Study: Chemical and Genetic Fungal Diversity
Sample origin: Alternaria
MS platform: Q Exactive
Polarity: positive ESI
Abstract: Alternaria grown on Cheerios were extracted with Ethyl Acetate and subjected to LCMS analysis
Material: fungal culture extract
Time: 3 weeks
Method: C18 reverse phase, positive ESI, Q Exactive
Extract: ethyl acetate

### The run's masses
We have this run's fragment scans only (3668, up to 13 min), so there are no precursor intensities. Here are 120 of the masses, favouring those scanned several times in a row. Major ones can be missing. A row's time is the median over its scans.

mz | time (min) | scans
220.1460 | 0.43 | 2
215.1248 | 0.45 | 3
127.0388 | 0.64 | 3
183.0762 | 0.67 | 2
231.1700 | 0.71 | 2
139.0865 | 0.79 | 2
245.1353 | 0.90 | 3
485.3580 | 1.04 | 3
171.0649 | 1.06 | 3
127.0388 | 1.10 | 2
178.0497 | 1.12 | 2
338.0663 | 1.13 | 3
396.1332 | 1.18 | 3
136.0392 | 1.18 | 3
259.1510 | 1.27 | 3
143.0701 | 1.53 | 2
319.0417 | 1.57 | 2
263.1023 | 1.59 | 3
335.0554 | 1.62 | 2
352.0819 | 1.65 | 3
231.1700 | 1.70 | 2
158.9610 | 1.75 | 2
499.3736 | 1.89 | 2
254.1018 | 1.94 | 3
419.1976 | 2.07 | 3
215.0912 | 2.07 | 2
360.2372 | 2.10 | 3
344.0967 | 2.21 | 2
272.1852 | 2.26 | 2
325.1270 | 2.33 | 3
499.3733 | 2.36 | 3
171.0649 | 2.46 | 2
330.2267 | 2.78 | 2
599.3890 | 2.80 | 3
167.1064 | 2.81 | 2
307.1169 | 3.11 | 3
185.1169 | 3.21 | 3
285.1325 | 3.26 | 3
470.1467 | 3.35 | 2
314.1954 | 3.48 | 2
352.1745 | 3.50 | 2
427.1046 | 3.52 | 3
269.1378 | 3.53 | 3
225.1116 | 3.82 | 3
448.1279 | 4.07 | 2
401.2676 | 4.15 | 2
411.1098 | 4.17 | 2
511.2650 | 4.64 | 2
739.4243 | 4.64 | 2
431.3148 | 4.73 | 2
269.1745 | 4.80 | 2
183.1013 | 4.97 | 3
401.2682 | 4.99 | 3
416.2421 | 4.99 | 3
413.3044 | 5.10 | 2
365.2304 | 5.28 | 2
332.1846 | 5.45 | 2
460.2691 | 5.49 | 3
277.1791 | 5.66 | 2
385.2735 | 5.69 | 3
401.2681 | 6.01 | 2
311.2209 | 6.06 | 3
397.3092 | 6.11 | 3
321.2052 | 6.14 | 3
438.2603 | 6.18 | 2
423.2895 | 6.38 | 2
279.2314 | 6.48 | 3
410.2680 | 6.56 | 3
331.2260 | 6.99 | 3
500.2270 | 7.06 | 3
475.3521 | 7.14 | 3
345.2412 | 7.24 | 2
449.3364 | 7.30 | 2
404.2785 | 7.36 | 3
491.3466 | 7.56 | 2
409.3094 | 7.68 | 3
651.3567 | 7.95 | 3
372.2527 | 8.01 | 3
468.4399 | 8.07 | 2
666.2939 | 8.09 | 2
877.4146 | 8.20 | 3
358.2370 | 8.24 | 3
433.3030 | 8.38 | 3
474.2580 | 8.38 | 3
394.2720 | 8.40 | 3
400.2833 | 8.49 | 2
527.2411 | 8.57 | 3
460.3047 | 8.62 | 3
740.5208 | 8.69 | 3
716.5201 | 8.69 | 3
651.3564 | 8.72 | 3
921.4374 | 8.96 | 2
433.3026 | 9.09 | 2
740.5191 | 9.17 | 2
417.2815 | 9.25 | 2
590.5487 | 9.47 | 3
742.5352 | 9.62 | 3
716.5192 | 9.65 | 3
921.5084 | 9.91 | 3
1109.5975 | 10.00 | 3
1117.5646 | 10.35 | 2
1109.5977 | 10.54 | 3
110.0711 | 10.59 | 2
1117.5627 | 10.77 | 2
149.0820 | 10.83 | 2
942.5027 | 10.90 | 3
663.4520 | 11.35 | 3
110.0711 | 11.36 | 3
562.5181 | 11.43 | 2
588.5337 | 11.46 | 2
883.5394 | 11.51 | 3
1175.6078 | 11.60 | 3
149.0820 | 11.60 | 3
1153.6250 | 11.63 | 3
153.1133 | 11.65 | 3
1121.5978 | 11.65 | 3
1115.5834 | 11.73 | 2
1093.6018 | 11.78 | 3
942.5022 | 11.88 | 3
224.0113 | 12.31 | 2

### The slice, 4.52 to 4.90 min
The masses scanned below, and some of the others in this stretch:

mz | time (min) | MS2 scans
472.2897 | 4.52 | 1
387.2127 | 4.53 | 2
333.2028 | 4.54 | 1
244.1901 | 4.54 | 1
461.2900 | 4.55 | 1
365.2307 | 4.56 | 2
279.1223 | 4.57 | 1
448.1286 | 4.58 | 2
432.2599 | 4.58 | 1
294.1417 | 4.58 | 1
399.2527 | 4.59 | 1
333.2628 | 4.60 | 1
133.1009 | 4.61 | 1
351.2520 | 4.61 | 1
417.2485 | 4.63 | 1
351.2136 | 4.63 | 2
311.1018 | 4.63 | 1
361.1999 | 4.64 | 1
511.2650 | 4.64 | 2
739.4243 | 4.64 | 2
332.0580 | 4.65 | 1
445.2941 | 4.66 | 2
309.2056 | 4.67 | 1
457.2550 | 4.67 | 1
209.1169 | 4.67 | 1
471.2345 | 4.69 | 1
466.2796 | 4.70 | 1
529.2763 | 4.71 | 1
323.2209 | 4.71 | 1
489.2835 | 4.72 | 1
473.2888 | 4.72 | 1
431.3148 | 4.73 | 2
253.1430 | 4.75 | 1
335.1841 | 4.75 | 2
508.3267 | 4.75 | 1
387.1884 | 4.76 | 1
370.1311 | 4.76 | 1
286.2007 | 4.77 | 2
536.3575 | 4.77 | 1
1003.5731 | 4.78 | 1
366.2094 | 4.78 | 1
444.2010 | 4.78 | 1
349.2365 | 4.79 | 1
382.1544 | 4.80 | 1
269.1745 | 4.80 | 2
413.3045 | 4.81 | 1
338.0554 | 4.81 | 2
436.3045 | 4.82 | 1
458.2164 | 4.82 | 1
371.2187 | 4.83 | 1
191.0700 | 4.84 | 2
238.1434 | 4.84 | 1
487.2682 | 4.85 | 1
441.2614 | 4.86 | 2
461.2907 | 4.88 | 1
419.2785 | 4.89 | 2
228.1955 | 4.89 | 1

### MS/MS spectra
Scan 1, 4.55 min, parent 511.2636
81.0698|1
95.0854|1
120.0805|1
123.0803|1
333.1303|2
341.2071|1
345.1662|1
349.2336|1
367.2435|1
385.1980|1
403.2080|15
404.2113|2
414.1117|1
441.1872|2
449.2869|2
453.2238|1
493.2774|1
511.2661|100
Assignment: Ion C28H40NaO7+, likely [M+Na]+ of C28H40O7; structure open. Confidence 0.81.
Assigned peaks: 81.0698 C6H9+ | 95.0854 C7H11+ | 123.0803 C8H11O+ | 333.1303 C16H22NaO6+ | 341.2071 C20H30NaO3+ | 345.1662 C18H26NaO5+ | 349.2336 C19H34NaO4+ | 385.1980 C21H30NaO5+ | 403.2080 C21H32NaO6+ | 441.1872 C23H30NaO7+ (loss of C5H10) | 453.2238 C25H34NaO6+ (loss of C3H6O) | 511.2661 C28H40NaO7+ precursor

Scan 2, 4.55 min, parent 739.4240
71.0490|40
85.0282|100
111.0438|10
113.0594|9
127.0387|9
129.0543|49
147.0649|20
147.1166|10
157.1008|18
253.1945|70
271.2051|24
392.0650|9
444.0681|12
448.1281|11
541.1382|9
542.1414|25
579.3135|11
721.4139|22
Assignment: Tentatively CC1OC(OC2C(OC3CCC4(C)C(=CCC5C4CCC4(C)C5CC5OC6(CCC(CO)CO6)C(C)C54)C3)OC(CO)C(O)C2O)C(O)C(O)C1O or a related isomer (C39H62O13, [M+H]+). Confidence 0.52. Likely class: Steroids and steroid derivatives.
Assigned peaks: 71.0490 C4H7O+ | 85.0282 C4H5O2+ | 111.0438 C6H7O2+ | 113.0594 C6H9O2+ | 127.0387 C6H7O3+ | 129.0543 C6H9O3+ | 147.0649 C6H11O4+ | 147.1166 C11H15+ | 157.1008 C12H13+ | 253.1945 C19H25+ | 271.2051 C19H27O+ | 579.3135 C31H47O10+ | 721.4139 C39H61O12+ (loss of H2O)

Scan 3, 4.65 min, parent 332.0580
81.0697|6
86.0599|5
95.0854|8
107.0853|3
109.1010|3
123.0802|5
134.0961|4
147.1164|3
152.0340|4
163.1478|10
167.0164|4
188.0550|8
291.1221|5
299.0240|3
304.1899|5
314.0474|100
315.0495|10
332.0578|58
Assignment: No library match. Ranked ion formulas (unconfirmed): C16H14NO5S+ 0.89. If right, neutral C16H13NO5S, [M+H]+. Assuming C16H14NO5S+: peaks explained: 314.0474 C16H12NO4S+, 167.0164 C8H7O2S+, 86.0599 C4H8NO+, 81.0697 C6H9+. Losses from the precursor: H2O to 314.0474.

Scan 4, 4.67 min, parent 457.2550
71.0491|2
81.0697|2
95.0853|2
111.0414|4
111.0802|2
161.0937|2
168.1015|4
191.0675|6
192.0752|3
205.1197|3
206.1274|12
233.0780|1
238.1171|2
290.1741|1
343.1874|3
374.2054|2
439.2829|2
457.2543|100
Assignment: Ion C25H38NaO6+, likely [M+Na]+ of C25H38O6; structure open. Confidence 0.84.
Assigned peaks: 71.0491 C4H7O+ | 81.0697 C6H9+ | 95.0853 C7H11+ | 111.0414 C4H8NaO2+ | 111.0802 C7H11O+ | 161.0937 C9H14NaO+ | 191.0675 C9H12NaO3+ | 205.1197 C11H18NaO2+ | 233.0780 C11H14NaO4+ | 343.1874 C19H28NaO4+ | 374.2054 C20H31NaO5+• | 457.2543 C25H38NaO6+ precursor

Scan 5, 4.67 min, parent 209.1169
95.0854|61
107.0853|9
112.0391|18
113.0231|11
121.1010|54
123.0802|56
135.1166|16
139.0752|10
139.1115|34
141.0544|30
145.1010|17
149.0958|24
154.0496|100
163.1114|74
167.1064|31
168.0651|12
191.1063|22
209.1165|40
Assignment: Composition C12H17O3+; not identified further. Confidence 1.00.
Assigned peaks: 95.0854 C7H11+ | 107.0853 C8H11+ | 113.0231 C5H5O3+ (loss of C7H12) | 121.1010 C9H13+ (loss of C3H4O3) | 123.0802 C8H11O+ (loss of C4H6O2) | 135.1166 C10H15+ (loss of C2H2O3) | 139.0752 C8H11O2+ (loss of C4H6O) | 139.1115 C9H15O+ (loss of C3H2O2) | 141.0544 C7H9O3+ (loss of C5H8) | 145.1010 C11H13+ (loss of CH2O2 + H2O) | 149.0958 C10H13O+ (loss of C2H4O2) | 163.1114 C11H15O+ (loss of CH2O2) | 167.1064 C10H15O2+ (loss of C2H2O) | 191.1063 C12H15O2+ (loss of H2O) | 209.1165 C12H17O3+ precursor

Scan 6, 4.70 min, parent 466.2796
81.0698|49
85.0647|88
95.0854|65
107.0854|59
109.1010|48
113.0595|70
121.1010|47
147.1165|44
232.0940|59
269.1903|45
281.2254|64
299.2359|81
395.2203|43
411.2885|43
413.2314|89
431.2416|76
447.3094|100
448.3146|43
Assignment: Ion C25H40NO7+, likely [M+NH4]+ of C25H36O7; structure open. Confidence 0.94.
Assigned peaks: 81.0698 C6H9+ | 85.0647 C5H9O+ | 95.0854 C7H11+ | 107.0854 C8H11+ | 109.1010 C8H13+ | 113.0595 C6H9O2+ | 121.1010 C9H13+ | 147.1165 C11H15+ | 269.1903 C19H25O+ | 281.2254 C21H29+ | 299.2359 C21H31O+ | 395.2203 C25H31O4+ | 413.2314 C25H33O5+ (loss of 2 H2O + NH3) | 431.2416 C25H35O6+ (loss of H2O + NH3)

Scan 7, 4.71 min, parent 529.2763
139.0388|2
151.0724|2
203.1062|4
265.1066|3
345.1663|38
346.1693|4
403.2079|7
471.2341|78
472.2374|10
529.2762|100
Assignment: Ion C28H42NaO8+, likely [M+Na]+ of C28H42O8; structure open. Confidence 0.78.
Assigned peaks: 203.1062 C13H15O2+ | 345.1663 C18H26NaO5+ | 403.2079 C21H32NaO6+ | 471.2341 C25H36NaO7+ (loss of C3H6O) | 529.2762 C28H42NaO8+ precursor

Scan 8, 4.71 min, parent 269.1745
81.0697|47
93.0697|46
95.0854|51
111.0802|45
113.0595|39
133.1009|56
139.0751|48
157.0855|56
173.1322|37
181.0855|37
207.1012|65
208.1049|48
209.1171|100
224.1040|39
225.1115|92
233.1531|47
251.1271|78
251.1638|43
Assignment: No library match. No formula scored well. Losses from the precursor: H2O to 251.1638, 2 H2O to 233.1531. By mass alone: 157.0855 C8H13O3+, 133.1009 C10H13+, 113.0595 C6H9O2+, 111.0802 C7H11O+, 95.0854 C7H11+, 93.0697 C7H9+, 81.0697 C6H9+.

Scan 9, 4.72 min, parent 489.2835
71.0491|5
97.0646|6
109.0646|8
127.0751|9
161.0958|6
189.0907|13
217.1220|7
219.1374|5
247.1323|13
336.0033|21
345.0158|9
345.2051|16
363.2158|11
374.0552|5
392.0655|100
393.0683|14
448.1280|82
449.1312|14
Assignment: Appears at about the same time as scan 1, and the two masses fit one molecule, C28H40O7, as [M+Na]+ there and [M+H]+ here. The ion is then C28H41O7+.

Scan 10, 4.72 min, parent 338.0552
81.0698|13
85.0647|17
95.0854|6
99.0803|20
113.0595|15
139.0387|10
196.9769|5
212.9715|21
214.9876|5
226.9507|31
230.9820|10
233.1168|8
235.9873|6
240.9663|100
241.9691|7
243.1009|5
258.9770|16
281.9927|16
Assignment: Likely inorganic or metal-containing ion. Confidence 0.80.

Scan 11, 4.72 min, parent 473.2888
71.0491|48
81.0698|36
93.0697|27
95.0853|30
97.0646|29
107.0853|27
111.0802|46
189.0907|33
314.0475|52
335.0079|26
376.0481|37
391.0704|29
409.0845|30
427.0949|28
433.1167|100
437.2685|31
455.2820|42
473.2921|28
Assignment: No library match. No formula scored well. Losses from the precursor: 2 H2O to 437.2685. By mass alone: 111.0802 C7H11O+, 107.0853 C8H11+, 97.0646 C6H9O+, 95.0853 C7H11+, 93.0697 C7H9+, 81.0698 C6H9+, 71.0491 C4H7O+.

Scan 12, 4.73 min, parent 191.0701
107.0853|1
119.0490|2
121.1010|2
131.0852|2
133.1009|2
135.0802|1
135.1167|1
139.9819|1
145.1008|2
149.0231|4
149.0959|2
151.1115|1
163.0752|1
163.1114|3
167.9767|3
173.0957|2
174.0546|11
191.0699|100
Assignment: Likely calcium adduct ion: CaC5H15N2O3+. Confidence 0.57.

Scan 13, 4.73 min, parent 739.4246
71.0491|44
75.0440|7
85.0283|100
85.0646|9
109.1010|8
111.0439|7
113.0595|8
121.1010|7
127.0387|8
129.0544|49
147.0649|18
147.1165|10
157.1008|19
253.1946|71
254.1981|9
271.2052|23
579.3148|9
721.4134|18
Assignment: Tentatively CC1OC(OC2C(OC3CCC4(C)C(=CCC5C4CCC4(C)C5CC5OC6(CCC(CO)CO6)C(C)C54)C3)OC(CO)C(O)C2O)C(O)C(O)C1O or a related isomer (C39H62O13, [M+H]+). Confidence 0.52.
Assigned peaks: 71.0491 C4H7O+ | 75.0440 C3H7O2+ | 85.0283 C4H5O2+ | 85.0646 C5H9O+ | 109.1010 C8H13+ | 111.0439 C6H7O2+ | 113.0595 C6H9O2+ | 121.1010 C9H13+ | 127.0387 C6H7O3+ | 129.0544 C6H9O3+ | 147.0649 C6H11O4+ | 147.1165 C11H15+ | 157.1008 C12H13+ | 253.1946 C19H25+ | 271.2052 C19H27O+ | 579.3148 C31H47O10+ | 721.4134 C39H61O12+ (loss of H2O)

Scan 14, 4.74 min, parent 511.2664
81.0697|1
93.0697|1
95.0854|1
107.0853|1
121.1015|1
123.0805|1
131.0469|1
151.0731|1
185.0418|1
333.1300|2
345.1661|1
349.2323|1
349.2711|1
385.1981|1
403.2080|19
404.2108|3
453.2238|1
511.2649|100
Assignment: Ion C28H40NaO7+, likely [M+Na]+ of C28H40O7; structure open. Confidence 0.81.
Assigned peaks: 81.0697 C6H9+ | 95.0854 C7H11+ | 185.0418 C6H10NaO5+ | 333.1300 C16H22NaO6+ | 385.1981 C21H30NaO5+ | 403.2080 C21H32NaO6+ | 453.2238 C25H34NaO6+ (loss of C3H6O) | 511.2649 C28H40NaO7+ precursor

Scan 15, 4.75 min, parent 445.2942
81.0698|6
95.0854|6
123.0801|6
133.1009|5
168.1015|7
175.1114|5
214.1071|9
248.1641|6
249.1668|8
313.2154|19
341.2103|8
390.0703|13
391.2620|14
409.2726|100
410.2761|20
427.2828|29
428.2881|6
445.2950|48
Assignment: Ion C27H41O5+, likely [M+H]+ of C27H40O5; structure open. Confidence 0.89.
Assigned peaks: 81.0698 C6H9+ | 95.0854 C7H11+ | 123.0801 C8H11O+ | 133.1009 C10H13+ | 175.1114 C12H15O+ | 313.2154 C21H29O2+ | 341.2103 C22H29O3+ | 391.2620 C27H35O2+ (loss of 3 H2O) | 409.2726 C27H37O3+ (loss of 2 H2O) | 427.2828 C27H39O4+ (loss of H2O) | 445.2950 C27H41O5+ precursor

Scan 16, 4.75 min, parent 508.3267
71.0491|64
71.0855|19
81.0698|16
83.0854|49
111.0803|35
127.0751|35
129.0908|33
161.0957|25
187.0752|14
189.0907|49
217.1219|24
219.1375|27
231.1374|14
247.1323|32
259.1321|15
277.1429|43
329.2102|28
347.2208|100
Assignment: Ion C28H46NO7+, likely [M+NH4]+ of C28H42O7; structure open. Confidence 0.83.
Assigned peaks: 71.0491 C4H7O+ | 71.0855 C5H11+ | 81.0698 C6H9+ | 83.0854 C6H11+ | 111.0803 C7H11O+ | 127.0751 C7H11O2+ | 129.0908 C7H13O2+ | 161.0957 C11H13O+ | 187.0752 C12H11O2+ | 189.0907 C12H13O2+ | 217.1219 C14H17O2+ | 219.1375 C14H19O2+ | 231.1374 C15H19O2+ | 247.1323 C15H19O3+ | 259.1321 C16H19O3+ | 277.1429 C16H21O4+ | 329.2102 C21H29O3+ | 347.2208 C21H31O4+

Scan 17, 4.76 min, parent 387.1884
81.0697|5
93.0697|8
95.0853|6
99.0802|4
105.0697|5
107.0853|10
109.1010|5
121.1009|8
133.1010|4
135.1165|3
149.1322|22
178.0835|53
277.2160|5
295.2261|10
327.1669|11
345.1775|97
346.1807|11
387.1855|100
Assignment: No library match. Ranked ion formulas (unconfirmed): C19H28N2NaO5+ 0.09. Losses from the precursor: C2H2O to 345.1775, C2H4O2 to 327.1669. By mass alone: 149.1322 C11H17+, 121.1009 C9H13+, 109.1010 C8H13+, 107.0853 C8H11+, 95.0853 C7H11+, 93.0697 C7H9+.

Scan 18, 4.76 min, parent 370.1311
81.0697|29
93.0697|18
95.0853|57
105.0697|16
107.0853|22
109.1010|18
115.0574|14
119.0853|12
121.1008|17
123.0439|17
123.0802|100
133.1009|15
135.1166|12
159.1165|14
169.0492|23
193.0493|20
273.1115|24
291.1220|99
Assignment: Ion C17H24NO6S+, likely [M+NH4]+ of C17H20O6S; structure open. Confidence 0.83.
Chance of each structure for C17H20O6S [M+NH4]+: CC1CCCC(SC=O)CC(=O)c2c(O)cc(O)cc2CC(=O)O1 (in silico), p=0.16 | none of these, p=0.84
Assigned peaks: 81.0697 C6H9+ | 93.0697 C7H9+ | 95.0853 C7H11+ | 105.0697 C8H9+ | 107.0853 C8H11+ | 109.1010 C8H13+ | 115.0574 C6H11S+ | 119.0853 C9H11+ | 121.1008 C9H13+ | 123.0439 C7H7O2+ | 123.0802 C8H11O+ | 133.1009 C10H13+ | 135.1166 C10H15+ | 159.1165 C12H15+ | 169.0492 C8H9O4+ | 193.0493 C10H9O4+ | 273.1115 C16H17O4+ | 291.1220 C16H19O5+ (loss of CH5NOS)

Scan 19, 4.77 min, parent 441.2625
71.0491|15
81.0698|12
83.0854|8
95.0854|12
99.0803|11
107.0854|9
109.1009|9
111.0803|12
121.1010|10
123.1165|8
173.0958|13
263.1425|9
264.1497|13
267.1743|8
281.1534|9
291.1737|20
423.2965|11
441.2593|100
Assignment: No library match. Ranked ion formulas (unconfirmed): C27H37O5+ 0.86. Assuming C27H37O5+: fragment formulas: 291.1737 C21H23O+, 281.1534 C19H21O2+, 267.1743 C19H23O+, 263.1425 C19H19O+, 173.0958 C12H13O+, 123.1165 C9H15+, 121.1010 C9H13+, 111.0803 C7H11O+, 109.1009 C8H13+, 107.0854 C8H11+, 99.0803 C6H11O+, 95.0854 C7H11+, 83.0854 C6H11+, 81.0698 C6H9+, 71.0491 C4H7O+.

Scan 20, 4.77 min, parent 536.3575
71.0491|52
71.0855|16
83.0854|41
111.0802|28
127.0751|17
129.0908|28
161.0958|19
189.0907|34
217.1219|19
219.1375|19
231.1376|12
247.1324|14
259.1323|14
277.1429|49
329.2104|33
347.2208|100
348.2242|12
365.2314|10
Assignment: Tentative composition C30H50NO7+. Confidence 0.56.
Assigned peaks: 71.0491 C4H7O+ | 71.0855 C5H11+ | 83.0854 C6H11+ | 111.0802 C7H11O+ | 127.0751 C7H11O2+ | 129.0908 C7H13O2+ | 161.0958 C11H13O+ | 189.0907 C12H13O2+ | 217.1219 C14H17O2+ | 219.1375 C14H19O2+ | 231.1376 C15H19O2+ | 247.1324 C15H19O3+ | 259.1323 C16H19O3+ | 277.1429 C16H21O4+ | 329.2104 C21H29O3+ | 347.2208 C21H31O4+ | 365.2314 C21H33O5+

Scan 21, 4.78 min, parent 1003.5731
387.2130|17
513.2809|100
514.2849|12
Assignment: Appears at about the same time as scan 16, and together they fit one molecule, C28H42O7, as [M+NH4]+ there and [2M+Na]+ here. That would make the ion C56H84NaO14+.
Assigned peaks: 387.2130 C21H32NaO5+ | 513.2809 C28H42NaO7+

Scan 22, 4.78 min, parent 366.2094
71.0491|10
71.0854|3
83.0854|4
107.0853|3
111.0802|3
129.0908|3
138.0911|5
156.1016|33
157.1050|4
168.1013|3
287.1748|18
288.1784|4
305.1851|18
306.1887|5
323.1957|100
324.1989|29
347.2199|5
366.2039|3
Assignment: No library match. No formula scored well. By mass alone: 156.1016 C8H14NO2+, 138.0911 C8H12NO+, 71.0491 C4H7O+.

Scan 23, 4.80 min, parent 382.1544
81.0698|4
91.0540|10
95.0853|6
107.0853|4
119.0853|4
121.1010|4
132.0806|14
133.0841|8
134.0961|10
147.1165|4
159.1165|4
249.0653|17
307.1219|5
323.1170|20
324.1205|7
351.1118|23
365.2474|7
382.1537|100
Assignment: Likely Benzomalvin-A, CN1C(=O)c2ccccc2-n2c(nc3ccccc3c2=O)C1Cc1ccccc1 or a close isomer (C24H19N3O2, [M+H]+). Confidence 0.84.
Chance of each structure for C24H19N3O2 [M+H]+: Benzomalvin-A, CN1C(=O)c2ccccc2-n2c(nc3ccccc3c2=O)C1Cc1ccccc1, p=0.41 | none of these, p=0.59
Assigned peaks: 81.0698 C6H9+ | 91.0540 C7H7+ | 95.0853 C7H11+ | 107.0853 C8H11+ | 119.0853 C9H11+ | 132.0806 C9H10N+ | 134.0961 C9H12N+ | 249.0653 C15H9N2O2+ | 307.1219 C22H15N2+ (loss of C2H5NO2) | 323.1170 C22H15N2O+ (loss of C2H5NO) | 351.1118 C23H15N2O2+ (loss of CH5N) | 382.1537 C24H20N3O2+ precursor

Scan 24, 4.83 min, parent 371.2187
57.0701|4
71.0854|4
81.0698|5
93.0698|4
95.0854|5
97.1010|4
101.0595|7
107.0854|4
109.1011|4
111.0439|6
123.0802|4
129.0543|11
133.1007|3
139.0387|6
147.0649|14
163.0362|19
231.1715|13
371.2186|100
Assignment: Ion C21H32NaO4+, likely [M+Na]+ of C21H32O4; structure open. Confidence 0.87.
Assigned peaks: 57.0701 C4H9+ | 71.0854 C5H11+ | 81.0698 C6H9+ | 93.0698 C7H9+ | 95.0854 C7H11+ | 97.1010 C7H13+ | 101.0595 C5H9O2+ | 107.0854 C8H11+ | 109.1011 C8H13+ | 111.0439 C6H7O2+ | 123.0802 C8H11O+ | 129.0543 C6H9O3+ | 133.1007 C10H13+ | 139.0387 C7H7O3+ | 147.0649 C6H11O4+ | 163.0362 C7H8NaO3+ | 231.1715 C14H24NaO+ | 371.2186 C21H32NaO4+ precursor

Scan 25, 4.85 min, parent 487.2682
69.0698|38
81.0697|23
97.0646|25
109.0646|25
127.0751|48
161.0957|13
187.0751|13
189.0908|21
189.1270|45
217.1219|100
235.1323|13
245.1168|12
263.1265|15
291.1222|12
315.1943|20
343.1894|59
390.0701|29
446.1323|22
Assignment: Tentative composition C28H39O7+. Confidence 0.63.
Assigned peaks: 69.0698 C5H9+ | 81.0697 C6H9+ | 97.0646 C6H9O+ | 109.0646 C7H9O+ | 127.0751 C7H11O2+ | 161.0957 C11H13O+ | 187.0751 C12H11O2+ | 189.0908 C12H13O2+ | 189.1270 C13H17O+ | 217.1219 C14H17O2+ | 235.1323 C14H19O3+ | 245.1168 C15H17O3+ | 263.1265 C15H19O4+ | 291.1222 C16H19O5+ | 315.1943 C20H27O3+ | 343.1894 C21H27O4+

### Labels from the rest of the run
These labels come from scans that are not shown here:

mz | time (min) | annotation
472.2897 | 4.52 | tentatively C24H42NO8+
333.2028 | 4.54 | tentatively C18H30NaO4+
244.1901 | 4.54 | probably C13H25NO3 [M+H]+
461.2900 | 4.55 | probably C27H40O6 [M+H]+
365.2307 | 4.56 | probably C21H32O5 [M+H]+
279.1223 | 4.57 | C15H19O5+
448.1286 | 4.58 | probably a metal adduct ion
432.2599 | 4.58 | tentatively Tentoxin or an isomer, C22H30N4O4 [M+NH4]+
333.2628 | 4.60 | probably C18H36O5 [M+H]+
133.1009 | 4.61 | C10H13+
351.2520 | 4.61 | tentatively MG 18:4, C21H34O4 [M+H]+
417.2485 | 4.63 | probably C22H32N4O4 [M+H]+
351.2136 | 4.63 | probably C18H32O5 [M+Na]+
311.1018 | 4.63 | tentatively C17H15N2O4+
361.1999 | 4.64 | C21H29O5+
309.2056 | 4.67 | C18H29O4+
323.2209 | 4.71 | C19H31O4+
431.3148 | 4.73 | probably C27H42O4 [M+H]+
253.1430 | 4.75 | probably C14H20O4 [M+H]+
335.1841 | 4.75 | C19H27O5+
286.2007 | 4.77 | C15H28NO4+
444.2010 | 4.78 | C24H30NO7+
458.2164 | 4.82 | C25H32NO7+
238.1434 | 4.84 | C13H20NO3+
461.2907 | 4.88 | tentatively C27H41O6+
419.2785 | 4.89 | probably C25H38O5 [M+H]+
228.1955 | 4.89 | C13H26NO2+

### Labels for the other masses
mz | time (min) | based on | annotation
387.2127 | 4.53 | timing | probably [M+Na]+ of the molecule that gives 365.2307 (C21H32O5)
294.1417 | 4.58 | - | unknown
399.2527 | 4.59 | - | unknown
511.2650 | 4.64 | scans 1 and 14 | probably C28H40O7 [M+Na]+
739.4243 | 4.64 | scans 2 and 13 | tentatively CC1OC(OC2C(OC3CCC4(C)C(=CCC5C4CCC4(C)C5CC5OC6(CCC(CO)CO6)C(C)C54)C3)OC(CO)C(O)C2O)C(O)C(O)C1O or an isomer, C39H62O13 [M+H]+
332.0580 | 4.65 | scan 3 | unknown
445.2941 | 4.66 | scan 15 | probably C27H40O5 [M+H]+
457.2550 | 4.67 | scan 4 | probably C25H38O6 [M+Na]+
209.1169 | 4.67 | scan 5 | C12H17O3+
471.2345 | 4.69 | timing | probably [M+Na]+ of the molecule that gives 466.2796 (C25H36O7)
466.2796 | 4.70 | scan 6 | probably C25H36O7 [M+NH4]+
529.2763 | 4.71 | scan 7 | probably C28H42O8 [M+Na]+
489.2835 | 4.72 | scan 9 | tentatively C28H41O7+ (the spectrum may be mixed)
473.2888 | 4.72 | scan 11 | unknown
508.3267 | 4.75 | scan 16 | probably C28H42O7 [M+NH4]+
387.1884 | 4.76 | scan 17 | unknown
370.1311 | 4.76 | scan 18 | probably C17H20O6S [M+NH4]+
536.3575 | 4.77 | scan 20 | tentatively C30H50NO7+
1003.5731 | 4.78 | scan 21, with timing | probably [2M+Na]+ of the molecule that gives 508.3267 (C28H42O7)
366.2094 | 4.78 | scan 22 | unknown
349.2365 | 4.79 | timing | probably [M+H]+ of the molecule that gives 371.2187 (C21H32O4)
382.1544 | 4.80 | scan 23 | likely Benzomalvin-A or an isomer, C24H19N3O2 [M+H]+
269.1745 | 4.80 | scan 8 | unknown
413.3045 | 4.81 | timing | probably [M+H-H2O]+ of the molecule that gives 431.3148 (C27H42O4)
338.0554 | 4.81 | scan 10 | probably an inorganic or metal-containing ion
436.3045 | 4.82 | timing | probably [M+NH4]+ of the molecule that gives 419.2785 (C25H38O5)
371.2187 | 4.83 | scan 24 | probably C21H32O4 [M+Na]+
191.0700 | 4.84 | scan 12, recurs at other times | probably a calcium adduct ion (perhaps background, or a peak's tail)
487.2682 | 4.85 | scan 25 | tentatively C28H39O7+
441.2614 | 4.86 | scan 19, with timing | probably [M+Na]+ of the molecule that gives 419.2785 (C25H38O5)

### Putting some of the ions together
- At 4.56 min, 2 masses probably come from one molecule, C21H32O5: 365.2307 [M+H]+ and 387.2127 [M+Na]+.
- At 4.70 min, 2 masses probably come from one molecule, C25H36O7: 466.2796 [M+NH4]+ and 471.2345 [M+Na]+.
- At 4.73 min, 2 masses probably come from one molecule, C27H42O4: 431.3148 [M+H]+ and 413.3045 [M+H-H2O]+.
- At 4.75 min, 2 masses probably come from one molecule, C28H42O7: 508.3267 [M+NH4]+ and 1003.5731 [2M+Na]+.
- At 4.83 min, 2 masses probably come from one molecule, C21H32O4: 371.2187 [M+Na]+ and 349.2365 [M+H]+.
- At 4.89 min, 3 masses probably come from one molecule, C25H38O5: 419.2785 [M+H]+, 441.2614 [M+Na]+ and 436.3045 [M+NH4]+.